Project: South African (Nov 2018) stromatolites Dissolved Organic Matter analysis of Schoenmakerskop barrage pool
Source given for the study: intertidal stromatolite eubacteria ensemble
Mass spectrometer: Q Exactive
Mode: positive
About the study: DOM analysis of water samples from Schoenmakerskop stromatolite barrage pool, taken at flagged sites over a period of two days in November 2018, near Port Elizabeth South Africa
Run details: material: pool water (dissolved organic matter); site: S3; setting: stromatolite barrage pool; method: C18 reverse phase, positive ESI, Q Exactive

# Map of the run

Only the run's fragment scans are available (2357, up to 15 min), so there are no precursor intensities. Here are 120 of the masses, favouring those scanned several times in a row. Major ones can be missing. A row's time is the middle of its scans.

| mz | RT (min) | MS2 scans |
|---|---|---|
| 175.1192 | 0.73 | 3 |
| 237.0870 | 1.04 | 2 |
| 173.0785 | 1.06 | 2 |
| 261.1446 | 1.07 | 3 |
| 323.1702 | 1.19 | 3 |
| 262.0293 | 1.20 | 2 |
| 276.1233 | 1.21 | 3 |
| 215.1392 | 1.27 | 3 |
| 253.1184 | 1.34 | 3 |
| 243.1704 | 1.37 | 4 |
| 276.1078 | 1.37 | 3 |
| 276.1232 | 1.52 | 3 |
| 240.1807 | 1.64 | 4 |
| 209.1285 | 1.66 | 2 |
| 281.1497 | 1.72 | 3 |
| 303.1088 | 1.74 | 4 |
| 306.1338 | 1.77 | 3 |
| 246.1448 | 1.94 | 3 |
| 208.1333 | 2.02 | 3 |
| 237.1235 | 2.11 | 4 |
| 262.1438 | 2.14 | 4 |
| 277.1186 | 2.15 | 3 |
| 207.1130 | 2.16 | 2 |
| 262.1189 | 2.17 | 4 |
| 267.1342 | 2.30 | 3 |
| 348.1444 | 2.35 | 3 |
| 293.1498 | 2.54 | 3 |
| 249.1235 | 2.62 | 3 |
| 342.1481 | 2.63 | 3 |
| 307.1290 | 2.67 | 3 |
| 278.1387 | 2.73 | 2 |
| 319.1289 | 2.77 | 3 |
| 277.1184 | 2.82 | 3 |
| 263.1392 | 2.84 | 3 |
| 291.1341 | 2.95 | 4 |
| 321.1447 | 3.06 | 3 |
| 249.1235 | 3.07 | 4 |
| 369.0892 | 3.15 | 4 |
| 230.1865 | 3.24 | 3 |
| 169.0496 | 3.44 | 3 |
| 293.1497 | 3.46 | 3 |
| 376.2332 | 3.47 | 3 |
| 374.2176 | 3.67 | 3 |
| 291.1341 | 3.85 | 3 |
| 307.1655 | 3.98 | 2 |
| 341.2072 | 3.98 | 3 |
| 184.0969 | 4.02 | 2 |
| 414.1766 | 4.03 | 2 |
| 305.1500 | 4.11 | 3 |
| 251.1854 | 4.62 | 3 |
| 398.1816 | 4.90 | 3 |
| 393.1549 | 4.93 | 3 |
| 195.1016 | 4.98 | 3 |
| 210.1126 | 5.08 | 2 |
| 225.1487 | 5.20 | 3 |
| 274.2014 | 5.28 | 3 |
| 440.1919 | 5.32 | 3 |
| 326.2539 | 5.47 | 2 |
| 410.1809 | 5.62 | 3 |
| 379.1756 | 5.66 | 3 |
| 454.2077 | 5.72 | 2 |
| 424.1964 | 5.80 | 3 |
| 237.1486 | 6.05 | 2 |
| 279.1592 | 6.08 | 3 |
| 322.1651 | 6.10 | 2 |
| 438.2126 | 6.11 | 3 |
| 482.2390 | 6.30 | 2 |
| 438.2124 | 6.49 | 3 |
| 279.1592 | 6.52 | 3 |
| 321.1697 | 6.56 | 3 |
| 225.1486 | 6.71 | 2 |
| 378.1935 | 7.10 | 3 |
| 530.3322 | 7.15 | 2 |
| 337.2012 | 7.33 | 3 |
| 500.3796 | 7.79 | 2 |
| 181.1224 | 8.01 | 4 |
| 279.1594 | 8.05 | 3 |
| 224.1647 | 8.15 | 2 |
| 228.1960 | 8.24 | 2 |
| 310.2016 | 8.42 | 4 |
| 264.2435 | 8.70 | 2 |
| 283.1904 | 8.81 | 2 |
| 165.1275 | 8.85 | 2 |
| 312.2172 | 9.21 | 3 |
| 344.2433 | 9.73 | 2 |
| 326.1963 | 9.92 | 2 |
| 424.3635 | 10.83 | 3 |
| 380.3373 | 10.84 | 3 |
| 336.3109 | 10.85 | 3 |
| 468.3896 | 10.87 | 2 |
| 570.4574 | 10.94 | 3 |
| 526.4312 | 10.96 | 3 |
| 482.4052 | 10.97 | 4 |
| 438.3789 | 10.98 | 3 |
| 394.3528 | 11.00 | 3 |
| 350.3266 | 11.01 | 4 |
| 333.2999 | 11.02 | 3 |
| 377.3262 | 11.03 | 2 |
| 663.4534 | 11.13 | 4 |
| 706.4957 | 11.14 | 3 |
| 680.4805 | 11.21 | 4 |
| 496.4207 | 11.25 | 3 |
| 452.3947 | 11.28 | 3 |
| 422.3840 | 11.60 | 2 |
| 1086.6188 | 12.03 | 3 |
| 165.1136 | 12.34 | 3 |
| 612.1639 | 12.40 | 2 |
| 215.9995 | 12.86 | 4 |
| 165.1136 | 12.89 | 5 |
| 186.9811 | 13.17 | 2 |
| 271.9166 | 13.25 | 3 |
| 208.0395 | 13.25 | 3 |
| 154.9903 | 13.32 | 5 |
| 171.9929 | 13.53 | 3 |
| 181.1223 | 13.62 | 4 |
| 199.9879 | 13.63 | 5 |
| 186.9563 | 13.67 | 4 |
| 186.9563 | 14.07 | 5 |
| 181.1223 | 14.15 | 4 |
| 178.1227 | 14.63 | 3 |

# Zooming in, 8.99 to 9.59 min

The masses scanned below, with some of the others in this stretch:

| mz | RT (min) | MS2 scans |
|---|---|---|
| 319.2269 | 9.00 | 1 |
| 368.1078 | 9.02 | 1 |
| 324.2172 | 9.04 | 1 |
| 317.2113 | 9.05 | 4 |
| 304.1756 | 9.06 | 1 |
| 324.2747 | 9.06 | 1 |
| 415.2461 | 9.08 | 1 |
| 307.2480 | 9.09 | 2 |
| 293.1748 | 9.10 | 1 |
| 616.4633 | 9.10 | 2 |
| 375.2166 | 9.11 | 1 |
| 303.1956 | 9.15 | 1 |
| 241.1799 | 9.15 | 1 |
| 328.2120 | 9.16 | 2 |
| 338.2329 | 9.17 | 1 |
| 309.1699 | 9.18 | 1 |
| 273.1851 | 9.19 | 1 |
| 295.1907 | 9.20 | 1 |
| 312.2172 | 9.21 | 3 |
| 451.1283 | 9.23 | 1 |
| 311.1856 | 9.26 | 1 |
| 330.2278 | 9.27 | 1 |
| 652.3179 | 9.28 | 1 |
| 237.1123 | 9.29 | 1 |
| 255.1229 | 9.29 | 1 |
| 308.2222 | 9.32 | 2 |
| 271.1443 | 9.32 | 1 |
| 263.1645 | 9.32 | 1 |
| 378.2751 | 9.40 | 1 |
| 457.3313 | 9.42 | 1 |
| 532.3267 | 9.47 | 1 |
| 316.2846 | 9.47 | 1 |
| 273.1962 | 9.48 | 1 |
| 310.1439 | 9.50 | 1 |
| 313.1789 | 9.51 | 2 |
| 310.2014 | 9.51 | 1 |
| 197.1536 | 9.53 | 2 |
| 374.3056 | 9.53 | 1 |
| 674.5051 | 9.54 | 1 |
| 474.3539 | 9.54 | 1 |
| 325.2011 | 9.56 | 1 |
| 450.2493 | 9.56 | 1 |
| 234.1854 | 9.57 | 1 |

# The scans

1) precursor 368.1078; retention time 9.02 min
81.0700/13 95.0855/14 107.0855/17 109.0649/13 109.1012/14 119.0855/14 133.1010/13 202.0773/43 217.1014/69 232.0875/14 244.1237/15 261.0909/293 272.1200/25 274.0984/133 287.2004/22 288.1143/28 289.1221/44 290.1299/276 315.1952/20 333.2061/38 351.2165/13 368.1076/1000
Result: Tentatively CC(C)c1nc(N(C)S(C)(=O)=O)nc(-c2ccc(F)cc2)c1C(=O)O or a related isomer (C16H18FN3O4S, [M+H]+). Estimated probability 0.51.
Assigned peaks:
  81.0700 = C6H9+
  95.0855 = C7H11+
  107.0855 = C8H11+
  109.1012 = C8H13+
  119.0855 = C9H11+
  202.0773 = C11H9FN3+
  244.1237 = C14H15FN3+
  261.0909 = C10H17N2O4S+
  272.1200 = C15H15FN3O+ (loss of CH4O3S)
  274.0984 = C14H13FN3O2+ (loss of C2H6O2S)
  288.1143 = C15H15FN3O2+ (loss of CH4O2S)
  289.1221 = C15H16FN3O2+•
  290.1299 = C15H17FN3O2+ (loss of CH2O2S)
  368.1076 = C16H19FN3O4S+ (precursor)
Possible structures for C16H18FN3O4S [M+H]+ (probability):
  CC(C)c1nc(N(C)S(C)(=O)=O)nc(-c2ccc(F)cc2)c1C(=O)O (0.28)
  something else (0.72)

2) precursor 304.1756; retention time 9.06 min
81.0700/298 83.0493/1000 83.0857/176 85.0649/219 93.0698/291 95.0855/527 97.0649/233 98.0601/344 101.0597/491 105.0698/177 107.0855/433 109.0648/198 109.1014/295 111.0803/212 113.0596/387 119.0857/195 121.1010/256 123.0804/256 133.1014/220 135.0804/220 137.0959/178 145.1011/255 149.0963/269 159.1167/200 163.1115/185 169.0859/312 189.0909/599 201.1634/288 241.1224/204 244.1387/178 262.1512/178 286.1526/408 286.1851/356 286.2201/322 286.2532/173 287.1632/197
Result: Best ion formula, uncertain: C14H26NO6+. Estimated probability 0.77.
Assigned peaks:
  81.0700 = C6H9+
  83.0493 = C5H7O+
  83.0857 = C6H11+
  85.0649 = C5H9O+
  93.0698 = C7H9+
  95.0855 = C7H11+
  97.0649 = C6H9O+
  101.0597 = C5H9O2+
  105.0698 = C8H9+
  107.0855 = C8H11+
  109.0648 = C7H9O+
  109.1014 = C8H13+
  111.0803 = C7H11O+
  113.0596 = C6H9O2+
  119.0857 = C9H11+
  123.0804 = C8H11O+
  135.0804 = C9H11O+
  137.0959 = C9H13O+
  145.1011 = C11H13+
  149.0963 = C10H13O+
  159.1167 = C12H15+
  163.1115 = C11H15O+
  169.0859 = C9H13O3+
  189.0909 = C12H13O2+

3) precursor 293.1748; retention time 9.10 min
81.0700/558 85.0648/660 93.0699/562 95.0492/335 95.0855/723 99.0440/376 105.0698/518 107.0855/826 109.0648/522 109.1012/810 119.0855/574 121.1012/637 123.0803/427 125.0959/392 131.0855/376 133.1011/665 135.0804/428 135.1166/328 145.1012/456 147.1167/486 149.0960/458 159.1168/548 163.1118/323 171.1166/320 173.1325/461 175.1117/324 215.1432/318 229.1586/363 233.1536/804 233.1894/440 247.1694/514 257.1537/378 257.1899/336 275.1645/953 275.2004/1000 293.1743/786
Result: Ion formula C17H25O4+; adduct and structure open. Estimated probability 0.99.
Assigned peaks:
  81.0700 = C6H9+
  85.0648 = C5H9O+
  93.0699 = C7H9+
  95.0492 = C6H7O+
  95.0855 = C7H11+
  99.0440 = C5H7O2+
  105.0698 = C8H9+
  107.0855 = C8H11+
  109.0648 = C7H9O+
  109.1012 = C8H13+
  119.0855 = C9H11+
  123.0803 = C8H11O+
  125.0959 = C8H13O+
  131.0855 = C10H11+
  135.0804 = C9H11O+
  135.1166 = C10H15+
  145.1012 = C11H13+
  147.1167 = C11H15+
  149.0960 = C10H13O+
  159.1168 = C12H15+
  163.1118 = C11H15O+
  171.1166 = C13H15+
  173.1325 = C13H17+
  175.1117 = C12H15O+
  215.1432 = C15H19O+ (loss of C2H6O3)
  229.1586 = C16H21O+ (loss of CH2O2 + H2O)
  233.1536 = C15H21O2+ (loss of C2H4O2)
  247.1694 = C16H23O2+ (loss of CH2O2)
  257.1537 = C17H21O2+ (loss of 2 H2O)
  275.1645 = C17H23O3+ (loss of H2O)
  293.1743 = C17H25O4+ (precursor)

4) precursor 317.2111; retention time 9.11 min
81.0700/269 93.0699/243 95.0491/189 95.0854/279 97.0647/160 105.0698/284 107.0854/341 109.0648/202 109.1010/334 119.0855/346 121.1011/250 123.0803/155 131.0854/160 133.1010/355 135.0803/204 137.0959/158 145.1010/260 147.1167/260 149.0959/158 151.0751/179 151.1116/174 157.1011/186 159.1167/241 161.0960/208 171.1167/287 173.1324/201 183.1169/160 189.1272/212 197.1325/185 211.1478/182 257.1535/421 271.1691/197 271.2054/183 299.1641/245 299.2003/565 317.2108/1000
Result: Tentatively CC1=CCCC2(C)OC2CCC(C)=CC2OC(=O)C(C)=C2CC1 (C20H28O3, [M+H]+). Estimated probability 0.50.
Assigned peaks:
  81.0700 = C6H9+
  93.0699 = C7H9+
  95.0491 = C6H7O+
  95.0854 = C7H11+
  97.0647 = C6H9O+
  105.0698 = C8H9+
  107.0854 = C8H11+
  109.0648 = C7H9O+
  109.1010 = C8H13+
  119.0855 = C9H11+
  123.0803 = C8H11O+
  131.0854 = C10H11+
  135.0803 = C9H11O+
  137.0959 = C9H13O+
  145.1010 = C11H13+
  147.1167 = C11H15+
  149.0959 = C10H13O+
  151.0751 = C9H11O2+
  151.1116 = C10H15O+
  157.1011 = C12H13+
  159.1167 = C12H15+
  161.0960 = C11H13O+
  171.1167 = C13H15+
  173.1324 = C13H17+
  183.1169 = C14H15+
  189.1272 = C13H17O+
  197.1325 = C15H17+
  211.1478 = C16H19+
  257.1535 = C17H21O2+ (loss of C3H8O)
  271.1691 = C18H23O2+ (loss of C2H6O)
  271.2054 = C19H27O+ (loss of CH2O2)
  299.2003 = C20H27O2+ (loss of H2O)
  317.2108 = C20H29O3+ (precursor)
Possible structures for C20H28O3 [M+H]+ (probability):
  CC1=CCCC2(C)OC2CCC(C)=CC2OC(=O)C(C)=C2CC1 (0.50)
  hydroxyretinoate, CC(C=CC1=C(C)C(O)CCC1(C)C)=CC=CC(C)=CC(=O)O (0.07)
  isosarcophine, CC1=CC2OC(=O)C(C)=C2CCC2(C)OC2CCC(C)=CCC1 (0.03)
  something else (0.40)

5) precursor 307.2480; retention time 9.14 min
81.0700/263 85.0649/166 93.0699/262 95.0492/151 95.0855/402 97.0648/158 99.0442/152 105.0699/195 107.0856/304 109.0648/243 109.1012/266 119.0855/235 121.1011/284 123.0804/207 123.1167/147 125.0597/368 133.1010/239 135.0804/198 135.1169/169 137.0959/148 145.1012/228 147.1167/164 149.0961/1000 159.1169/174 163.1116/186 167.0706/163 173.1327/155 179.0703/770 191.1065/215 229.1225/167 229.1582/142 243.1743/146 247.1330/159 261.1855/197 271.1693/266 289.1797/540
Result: Likely formula C16H34O5 ([M+H]+, ion C16H35O5+). A better scan would help confirm this. Estimated probability 0.91.
Assigned peaks:
  81.0700 = C6H9+
  85.0649 = C5H9O+
  93.0699 = C7H9+
  95.0492 = C6H7O+
  95.0855 = C7H11+
  97.0648 = C6H9O+
  99.0442 = C5H7O2+
  105.0699 = C8H9+
  107.0856 = C8H11+
  109.0648 = C7H9O+
  109.1012 = C8H13+
  119.0855 = C9H11+
  123.0804 = C8H11O+
  123.1167 = C9H15+
  125.0597 = C7H9O2+
  135.0804 = C9H11O+
  135.1169 = C10H15+
  137.0959 = C9H13O+
  145.1012 = C11H13+
  147.1167 = C11H15+
  149.0961 = C10H13O+
  159.1169 = C12H15+
  163.1116 = C11H15O+
Possible structures for C16H34O5 [M+H]+ (probability):
  CCCCOCC(C)OCC(C)OCC(C)OCC(C)O (0.08)
  2-[2-[2-(2-butoxypropoxy)propoxy]propoxy]propan-1-ol, CCCCOC(C)COC(C)COC(C)COC(C)CO (0.03)
  something else (0.89)

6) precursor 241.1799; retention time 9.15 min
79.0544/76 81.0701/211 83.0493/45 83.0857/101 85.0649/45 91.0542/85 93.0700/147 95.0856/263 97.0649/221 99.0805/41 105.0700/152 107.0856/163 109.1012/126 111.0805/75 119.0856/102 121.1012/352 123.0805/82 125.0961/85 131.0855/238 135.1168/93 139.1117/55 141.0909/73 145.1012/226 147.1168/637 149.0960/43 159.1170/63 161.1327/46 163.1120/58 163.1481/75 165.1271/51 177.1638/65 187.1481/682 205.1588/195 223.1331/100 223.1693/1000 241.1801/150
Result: Tentatively the lipid FA 14:2;O (C14H24O3, [M+H]+). Estimated probability 0.51.
Assigned peaks:
  79.0544 = C6H7+
  81.0701 = C6H9+
  83.0493 = C5H7O+
  83.0857 = C6H11+
  85.0649 = C5H9O+
  91.0542 = C7H7+
  93.0700 = C7H9+
  95.0856 = C7H11+
  97.0649 = C6H9O+
  99.0805 = C6H11O+
  105.0700 = C8H9+
  107.0856 = C8H11+
  109.1012 = C8H13+
  111.0805 = C7H11O+
  119.0856 = C9H11+
  123.0805 = C8H11O+
  125.0961 = C8H13O+
  131.0855 = C10H11+
  135.1168 = C10H15+
  139.1117 = C9H15O+
  141.0909 = C8H13O2+
  145.1012 = C11H13+
  147.1168 = C11H15+
  159.1170 = C12H15+
  161.1327 = C12H17+
  163.1120 = C11H15O+
  163.1481 = C12H19+ (loss of C2H6O3)
  165.1271 = C11H17O+ (loss of C3H8O2)
  177.1638 = C13H21+ (loss of CH2O2 + H2O)
  187.1481 = C14H19+ (loss of 3 H2O)
  205.1588 = C14H21O+ (loss of 2 H2O)
  223.1693 = C14H23O2+ (loss of H2O)
  241.1801 = C14H25O3+ (precursor)

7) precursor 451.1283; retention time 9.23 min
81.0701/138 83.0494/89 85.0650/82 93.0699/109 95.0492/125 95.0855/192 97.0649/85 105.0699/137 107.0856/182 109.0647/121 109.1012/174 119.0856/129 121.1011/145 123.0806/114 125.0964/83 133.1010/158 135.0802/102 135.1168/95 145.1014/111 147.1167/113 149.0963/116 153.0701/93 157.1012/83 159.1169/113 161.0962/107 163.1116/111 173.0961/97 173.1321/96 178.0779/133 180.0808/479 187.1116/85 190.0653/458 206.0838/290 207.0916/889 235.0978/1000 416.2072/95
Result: Best ion formula, uncertain: C22H20ClN6O3+. Estimated probability 0.56.
Assigned peaks:
  81.0701 = C6H9+
  83.0494 = C5H7O+
  85.0650 = C5H9O+
  93.0699 = C7H9+
  95.0492 = C6H7O+
  95.0855 = C7H11+
  97.0649 = C6H9O+
  105.0699 = C8H9+
  107.0856 = C8H11+
  109.0647 = C7H9O+
  109.1012 = C8H13+
  119.0856 = C9H11+
  123.0806 = C8H11O+
  125.0964 = C8H13O+
  135.0802 = C9H11O+
  135.1168 = C10H15+
  145.1014 = C11H13+
  147.1167 = C11H15+
  149.0963 = C10H13O+
  153.0701 = C12H9+
  157.1012 = C12H13+
  159.1169 = C12H15+
  161.0962 = C11H13O+
  163.1116 = C11H15O+
  173.0961 = C12H13O+
  178.0779 = C14H10+•
  180.0808 = C13H10N+
  187.1116 = C13H15O+
  190.0653 = C14H8N+
  206.0838 = C14H10N2+•
  207.0916 = C14H11N2+
  235.0978 = C14H11N4+

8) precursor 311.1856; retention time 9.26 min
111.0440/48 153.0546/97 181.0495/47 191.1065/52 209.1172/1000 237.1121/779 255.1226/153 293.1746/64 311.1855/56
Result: Likely formula C17H26O5 ([M+H]+, ion C17H27O5+). Estimated probability 0.83.
Assigned peaks:
  111.0440 = C6H7O2+
  153.0546 = C8H9O3+
  181.0495 = C9H9O4+
  191.1065 = C12H15O2+
  209.1172 = C12H17O3+
  237.1121 = C13H17O4+ (loss of C4H10O)
  255.1226 = C13H19O5+ (loss of C4H8)
  293.1746 = C17H25O4+ (loss of H2O)
  311.1855 = C17H27O5+ (precursor)

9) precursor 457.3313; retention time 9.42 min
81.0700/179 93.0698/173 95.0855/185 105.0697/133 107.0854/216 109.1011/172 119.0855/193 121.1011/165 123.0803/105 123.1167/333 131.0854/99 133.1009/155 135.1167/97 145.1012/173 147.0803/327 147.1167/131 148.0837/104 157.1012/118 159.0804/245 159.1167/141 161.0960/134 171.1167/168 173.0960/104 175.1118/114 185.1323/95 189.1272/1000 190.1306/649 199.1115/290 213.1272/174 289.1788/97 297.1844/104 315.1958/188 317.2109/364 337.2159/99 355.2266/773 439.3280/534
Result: Likely formula C29H44O4 ([M+H]+, ion C29H45O4+). Estimated probability 0.74.
Assigned peaks:
  81.0700 = C6H9+
  93.0698 = C7H9+
  95.0855 = C7H11+
  105.0697 = C8H9+
  107.0854 = C8H11+
  109.1011 = C8H13+
  119.0855 = C9H11+
  123.0803 = C8H11O+
  123.1167 = C9H15+
  131.0854 = C10H11+
  135.1167 = C10H15+
  145.1012 = C11H13+
  147.0803 = C10H11O+
  147.1167 = C11H15+
  157.1012 = C12H13+
  159.0804 = C11H11O+
  159.1167 = C12H15+
  161.0960 = C11H13O+
  171.1167 = C13H15+
  173.0960 = C12H13O+
  175.1118 = C12H15O+
  185.1323 = C14H17+
  189.1272 = C13H17O+
  199.1115 = C14H15O+
  213.1272 = C15H17O+
  289.1788 = C18H25O3+
  297.1844 = C20H25O2+
  315.1958 = C20H27O3+
  317.2109 = C20H29O3+
  355.2266 = C23H31O3+
Possible structures for C29H44O4 [M+H]+ (probability):
  Callystatin A, CCC(C=CC1CC=CC(=O)O1)=CC(C)CC=CC(C)=CC(C)C(=O)C(C)C(O)C(C)CC (0.16)
  CC(C)=CCCC1=C2C(CC3(C)C2CC(O)C2C4(C)CCC(O)C(C)C4CCC23C)OC1=O (0.03)
  something else (0.81)

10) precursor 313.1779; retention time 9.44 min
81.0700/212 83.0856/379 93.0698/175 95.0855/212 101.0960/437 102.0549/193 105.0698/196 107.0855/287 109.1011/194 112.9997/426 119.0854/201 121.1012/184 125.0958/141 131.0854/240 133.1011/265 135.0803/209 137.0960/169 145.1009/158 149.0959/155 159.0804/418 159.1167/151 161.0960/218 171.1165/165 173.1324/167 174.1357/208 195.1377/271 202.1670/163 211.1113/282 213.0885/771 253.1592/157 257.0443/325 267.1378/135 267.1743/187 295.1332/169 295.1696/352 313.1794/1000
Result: Best ion formula, uncertain: C20H25O3+. Estimated probability 0.79.
Assigned peaks:
  81.0700 = C6H9+
  83.0856 = C6H11+
  93.0698 = C7H9+
  95.0855 = C7H11+
  101.0960 = C6H13O+
  105.0698 = C8H9+
  107.0855 = C8H11+
  109.1011 = C8H13+
  119.0854 = C9H11+
  125.0958 = C8H13O+
  131.0854 = C10H11+
  135.0803 = C9H11O+
  137.0960 = C9H13O+
  145.1009 = C11H13+
  149.0959 = C10H13O+
  159.0804 = C11H11O+
  159.1167 = C12H15+
  161.0960 = C11H13O+
  171.1165 = C13H15+
  173.1324 = C13H17+
  195.1377 = C12H19O2+
  211.1113 = C15H15O+
  253.1592 = C18H21O+ (loss of C2H4O2)
  267.1378 = C18H19O2+ (loss of C2H6O)
  267.1743 = C19H23O+ (loss of CH2O2)
  295.1696 = C20H23O2+ (loss of H2O)
  313.1794 = C20H25O3+ (precursor)

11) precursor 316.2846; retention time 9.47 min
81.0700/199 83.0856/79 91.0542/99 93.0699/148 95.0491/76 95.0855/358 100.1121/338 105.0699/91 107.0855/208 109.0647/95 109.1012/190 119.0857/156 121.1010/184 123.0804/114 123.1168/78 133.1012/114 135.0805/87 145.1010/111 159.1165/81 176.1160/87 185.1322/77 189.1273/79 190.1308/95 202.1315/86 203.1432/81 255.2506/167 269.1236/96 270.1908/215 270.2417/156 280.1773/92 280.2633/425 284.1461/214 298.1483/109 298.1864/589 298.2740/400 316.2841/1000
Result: Ion formula C18H38NO3+; adduct and structure open. A better scan would help confirm this. Estimated probability 0.98.
Assigned peaks:
  81.0700 = C6H9+
  83.0856 = C6H11+
  91.0542 = C7H7+
  93.0699 = C7H9+
  95.0491 = C6H7O+
  95.0855 = C7H11+
  105.0699 = C8H9+
  107.0855 = C8H11+
  109.0647 = C7H9O+
  109.1012 = C8H13+
  119.0857 = C9H11+
  123.0804 = C8H11O+
  123.1168 = C9H15+
  135.0805 = C9H11O+
  145.1010 = C11H13+
  159.1165 = C12H15+
  270.2417 = C16H32NO2+ (loss of C2H6O)
  280.2633 = C18H34NO+ (loss of 2 H2O)
  298.2740 = C18H36NO2+ (loss of H2O)
  316.2841 = C18H38NO3+ (precursor)

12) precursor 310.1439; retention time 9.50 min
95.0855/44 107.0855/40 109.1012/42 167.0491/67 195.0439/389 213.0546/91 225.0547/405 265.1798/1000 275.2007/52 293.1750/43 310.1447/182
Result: Best ion formula, uncertain: C19H20NO3+. Much of the strong signal is not assigned to this ion.

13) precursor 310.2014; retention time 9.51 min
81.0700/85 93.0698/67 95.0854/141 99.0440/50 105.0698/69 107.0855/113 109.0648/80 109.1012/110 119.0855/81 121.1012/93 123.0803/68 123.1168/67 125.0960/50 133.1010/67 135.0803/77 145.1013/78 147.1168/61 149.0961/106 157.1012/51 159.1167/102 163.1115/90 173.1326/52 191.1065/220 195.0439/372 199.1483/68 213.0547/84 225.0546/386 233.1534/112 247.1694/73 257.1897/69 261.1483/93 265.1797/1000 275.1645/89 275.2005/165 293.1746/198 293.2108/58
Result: Best ion formula, uncertain: C17H28NO4+. Estimated probability 0.79.
Assigned peaks:
  81.0700 = C6H9+
  93.0698 = C7H9+
  95.0854 = C7H11+
  99.0440 = C5H7O2+
  105.0698 = C8H9+
  107.0855 = C8H11+
  109.0648 = C7H9O+
  109.1012 = C8H13+
  119.0855 = C9H11+
  123.0803 = C8H11O+
  123.1168 = C9H15+
  125.0960 = C8H13O+
  135.0803 = C9H11O+
  145.1013 = C11H13+
  147.1168 = C11H15+
  149.0961 = C10H13O+
  157.1012 = C12H13+
  159.1167 = C12H15+
  163.1115 = C11H15O+
  173.1326 = C13H17+
  191.1065 = C12H15O2+
  199.1483 = C15H19+
  233.1534 = C15H21O2+ (loss of C2H7NO2)
  247.1694 = C16H23O2+ (loss of CH5NO2)
  261.1483 = C16H21O3+
  265.1797 = C16H25O3+ (loss of CH3NO)
  275.1645 = C17H23O3+ (loss of H2O + NH3)
  293.1746 = C17H25O4+ (loss of NH3)

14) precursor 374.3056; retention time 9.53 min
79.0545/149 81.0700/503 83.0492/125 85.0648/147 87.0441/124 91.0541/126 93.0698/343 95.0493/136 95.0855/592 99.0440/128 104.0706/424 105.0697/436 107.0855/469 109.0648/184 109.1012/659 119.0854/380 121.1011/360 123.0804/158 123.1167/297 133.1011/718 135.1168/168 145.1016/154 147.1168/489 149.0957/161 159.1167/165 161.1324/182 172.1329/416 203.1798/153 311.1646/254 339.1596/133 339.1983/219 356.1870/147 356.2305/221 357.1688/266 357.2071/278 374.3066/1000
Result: Best ion formula, uncertain: C24H40NO2+. Estimated probability 0.76.
Assigned peaks:
  79.0545 = C6H7+
  81.0700 = C6H9+
  83.0492 = C5H7O+
  85.0648 = C5H9O+
  87.0441 = C4H7O2+
  91.0541 = C7H7+
  93.0698 = C7H9+
  95.0493 = C6H7O+
  95.0855 = C7H11+
  99.0440 = C5H7O2+
  104.0706 = C4H10NO2+
  105.0697 = C8H9+
  107.0855 = C8H11+
  109.0648 = C7H9O+
  109.1012 = C8H13+
  119.0854 = C9H11+
  123.0804 = C8H11O+
  123.1167 = C9H15+
  135.1168 = C10H15+
  145.1016 = C11H13+
  147.1168 = C11H15+
  149.0957 = C10H13O+
  159.1167 = C12H15+
  161.1324 = C12H17+
  172.1329 = C9H18NO2+
  203.1798 = C15H23+
  374.3066 = C24H40NO2+ (precursor)

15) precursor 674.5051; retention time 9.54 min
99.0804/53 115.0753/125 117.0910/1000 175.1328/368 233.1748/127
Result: [M+NH4]+ of C33H68O12, probably PPG (11), CC(O)COC(C)COC(C)COC(C)COC(C)COC(C)COC(C)COC(C)COC(C)COC(C)COC(C)CO. Estimated probability 0.71. Likely class: Organooxygen compounds.
Assigned peaks:
  99.0804 = C6H11O+
  115.0753 = C6H11O2+
  117.0910 = C6H13O2+
  175.1328 = C9H19O3+
  233.1748 = C12H25O4+
Possible structures for C33H68O12 [M+NH4]+ (probability):
  PPG (11), CC(O)COC(C)COC(C)COC(C)COC(C)COC(C)COC(C)COC(C)COC(C)COC(C)COC(C)CO (0.71)
  something else (0.29)

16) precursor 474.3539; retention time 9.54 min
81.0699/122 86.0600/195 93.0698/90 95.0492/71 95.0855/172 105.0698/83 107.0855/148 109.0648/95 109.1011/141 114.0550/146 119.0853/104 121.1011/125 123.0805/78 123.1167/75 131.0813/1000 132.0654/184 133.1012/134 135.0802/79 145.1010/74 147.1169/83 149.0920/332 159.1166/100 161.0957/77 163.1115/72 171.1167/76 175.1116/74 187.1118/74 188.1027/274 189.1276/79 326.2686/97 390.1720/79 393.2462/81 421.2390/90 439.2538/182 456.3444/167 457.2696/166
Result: Best ion formula, uncertain: C24H48N3O6+. Estimated probability 0.60.
Assigned peaks:
  81.0699 = C6H9+
  86.0600 = C4H8NO+
  93.0698 = C7H9+
  95.0492 = C6H7O+
  95.0855 = C7H11+
  105.0698 = C8H9+
  107.0855 = C8H11+
  109.0648 = C7H9O+
  109.1011 = C8H13+
  114.0550 = C5H8NO2+
  119.0853 = C9H11+
  123.0805 = C8H11O+
  123.1167 = C9H15+
  131.0813 = C5H11N2O2+
  132.0654 = C5H10NO3+
  135.0802 = C9H11O+
  145.1010 = C11H13+
  147.1169 = C11H15+
  149.0920 = C5H13N2O3+
  159.1166 = C12H15+
  161.0957 = C11H13O+
  163.1115 = C11H15O+
  171.1167 = C13H15+
  175.1116 = C12H15O+
  187.1118 = C13H15O+
  188.1027 = C7H14N3O3+
  189.1276 = C13H17O+
  326.2686 = C19H36NO3+
  456.3444 = C24H46N3O5+ (loss of H2O)

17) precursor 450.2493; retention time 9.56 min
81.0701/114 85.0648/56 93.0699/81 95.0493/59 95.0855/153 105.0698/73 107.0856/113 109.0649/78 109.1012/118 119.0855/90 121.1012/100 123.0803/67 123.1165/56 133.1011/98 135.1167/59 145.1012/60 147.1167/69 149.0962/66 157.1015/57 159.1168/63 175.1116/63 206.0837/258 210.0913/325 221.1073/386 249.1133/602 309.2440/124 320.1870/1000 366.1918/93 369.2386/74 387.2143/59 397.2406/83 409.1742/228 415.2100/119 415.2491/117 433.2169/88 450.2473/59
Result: Best ion formula, uncertain: C25H32N5O3+. Estimated probability 0.71.
Assigned peaks:
  81.0701 = C6H9+
  85.0648 = C5H9O+
  93.0699 = C7H9+
  95.0493 = C6H7O+
  95.0855 = C7H11+
  105.0698 = C8H9+
  107.0856 = C8H11+
  109.0649 = C7H9O+
  109.1012 = C8H13+
  119.0855 = C9H11+
  123.0803 = C8H11O+
  123.1165 = C9H15+
  135.1167 = C10H15+
  145.1012 = C11H13+
  147.1167 = C11H15+
  149.0962 = C10H13O+
  157.1015 = C12H13+
  159.1168 = C12H15+
  175.1116 = C12H15O+
  206.0837 = C14H10N2+•
  210.0913 = C14H12NO+
  221.1073 = C15H13N2+
  249.1133 = C15H13N4+
  309.2440 = C22H31N+•
  320.1870 = C19H22N5+
  366.1918 = C20H24N5O2+ (loss of C5H8O)
  450.2473 = C25H32N5O3+ (precursor)

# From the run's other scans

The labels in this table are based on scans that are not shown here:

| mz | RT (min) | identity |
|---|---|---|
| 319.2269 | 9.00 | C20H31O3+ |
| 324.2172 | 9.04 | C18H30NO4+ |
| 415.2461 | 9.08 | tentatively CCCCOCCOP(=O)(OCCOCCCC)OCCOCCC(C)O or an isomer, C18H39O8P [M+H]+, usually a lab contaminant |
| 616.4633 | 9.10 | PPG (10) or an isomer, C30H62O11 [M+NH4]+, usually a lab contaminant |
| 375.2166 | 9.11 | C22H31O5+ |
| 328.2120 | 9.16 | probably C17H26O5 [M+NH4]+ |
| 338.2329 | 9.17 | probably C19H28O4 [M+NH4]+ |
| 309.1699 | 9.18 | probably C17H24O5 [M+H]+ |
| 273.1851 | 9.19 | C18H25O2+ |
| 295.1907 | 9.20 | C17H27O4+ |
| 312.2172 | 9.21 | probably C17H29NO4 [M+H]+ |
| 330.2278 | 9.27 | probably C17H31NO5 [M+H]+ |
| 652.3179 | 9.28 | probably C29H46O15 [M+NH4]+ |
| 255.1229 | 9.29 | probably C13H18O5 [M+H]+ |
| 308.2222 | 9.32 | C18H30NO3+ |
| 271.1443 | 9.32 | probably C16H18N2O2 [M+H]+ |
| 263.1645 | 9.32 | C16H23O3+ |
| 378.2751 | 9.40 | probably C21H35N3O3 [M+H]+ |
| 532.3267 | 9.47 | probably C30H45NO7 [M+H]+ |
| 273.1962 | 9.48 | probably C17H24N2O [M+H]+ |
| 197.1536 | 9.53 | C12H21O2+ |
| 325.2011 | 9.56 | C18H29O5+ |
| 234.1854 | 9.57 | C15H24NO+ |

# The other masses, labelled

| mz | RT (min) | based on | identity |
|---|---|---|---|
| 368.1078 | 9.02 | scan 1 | tentatively CC(C)c1nc(N(C)S(C)(=O)=O)nc(-c2ccc(F)cc2)c1C(=O)O or an isomer, C16H18FN3O4S [M+H]+ |
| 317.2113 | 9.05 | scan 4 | tentatively CC1=CCCC2(C)OC2CCC(C)=CC2OC(=O)C(C)=C2CC1, C20H28O3 [M+H]+ |
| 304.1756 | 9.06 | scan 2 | tentatively C14H26NO6+ |
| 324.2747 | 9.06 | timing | probably [M+NH4]+ of the molecule that gives 307.2480 (C16H34O5) |
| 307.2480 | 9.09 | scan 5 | probably C16H34O5 [M+H]+ |
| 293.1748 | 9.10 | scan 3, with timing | probably [M+H-H2O]+ of the molecule that gives 328.2120 (C17H26O5) |
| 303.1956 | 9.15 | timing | probably [M+H-H2O]+ of the molecule that gives 338.2329 (C19H28O4) |
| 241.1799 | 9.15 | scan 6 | tentatively FA 14:2;O, C14H24O3 [M+H]+ |
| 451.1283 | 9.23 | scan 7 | tentatively C22H20ClN6O3+ |
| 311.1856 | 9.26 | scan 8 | probably C17H26O5 [M+H]+ |
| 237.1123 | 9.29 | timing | probably [M+H-H2O]+ of the molecule that gives 255.1229 (C13H18O5) |
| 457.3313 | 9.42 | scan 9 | probably C29H44O4 [M+H]+ |
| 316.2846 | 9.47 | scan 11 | probably C18H38NO3+ |
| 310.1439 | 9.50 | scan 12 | tentatively C19H20NO3+ (the spectrum may be mixed) |
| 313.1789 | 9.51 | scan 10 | tentatively C20H25O3+ |
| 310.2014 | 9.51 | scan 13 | tentatively C17H28NO4+ |
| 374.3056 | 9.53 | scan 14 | tentatively C24H40NO2+ |
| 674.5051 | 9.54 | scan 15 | likely PPG (11), C33H68O12 [M+NH4]+, usually a lab contaminant |
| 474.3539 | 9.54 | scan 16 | tentatively C24H48N3O6+ |
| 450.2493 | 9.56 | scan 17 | tentatively C25H32N5O3+ |

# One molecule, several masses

- At 9.09 min, 2 masses probably come from one molecule, C16H34O5: 307.2480 [M+H]+ and 324.2747 [M+NH4]+.
- At 9.16 min, 2 masses probably come from one molecule, C17H26O5: 328.2120 [M+NH4]+ and 293.1748 [M+H-H2O]+.
- At 9.17 min, 2 masses probably come from one molecule, C19H28O4: 338.2329 [M+NH4]+ and 303.1956 [M+H-H2O]+.
- At 9.29 min, 2 masses probably come from one molecule, C13H18O5: 255.1229 [M+H]+ and 237.1123 [M+H-H2O]+.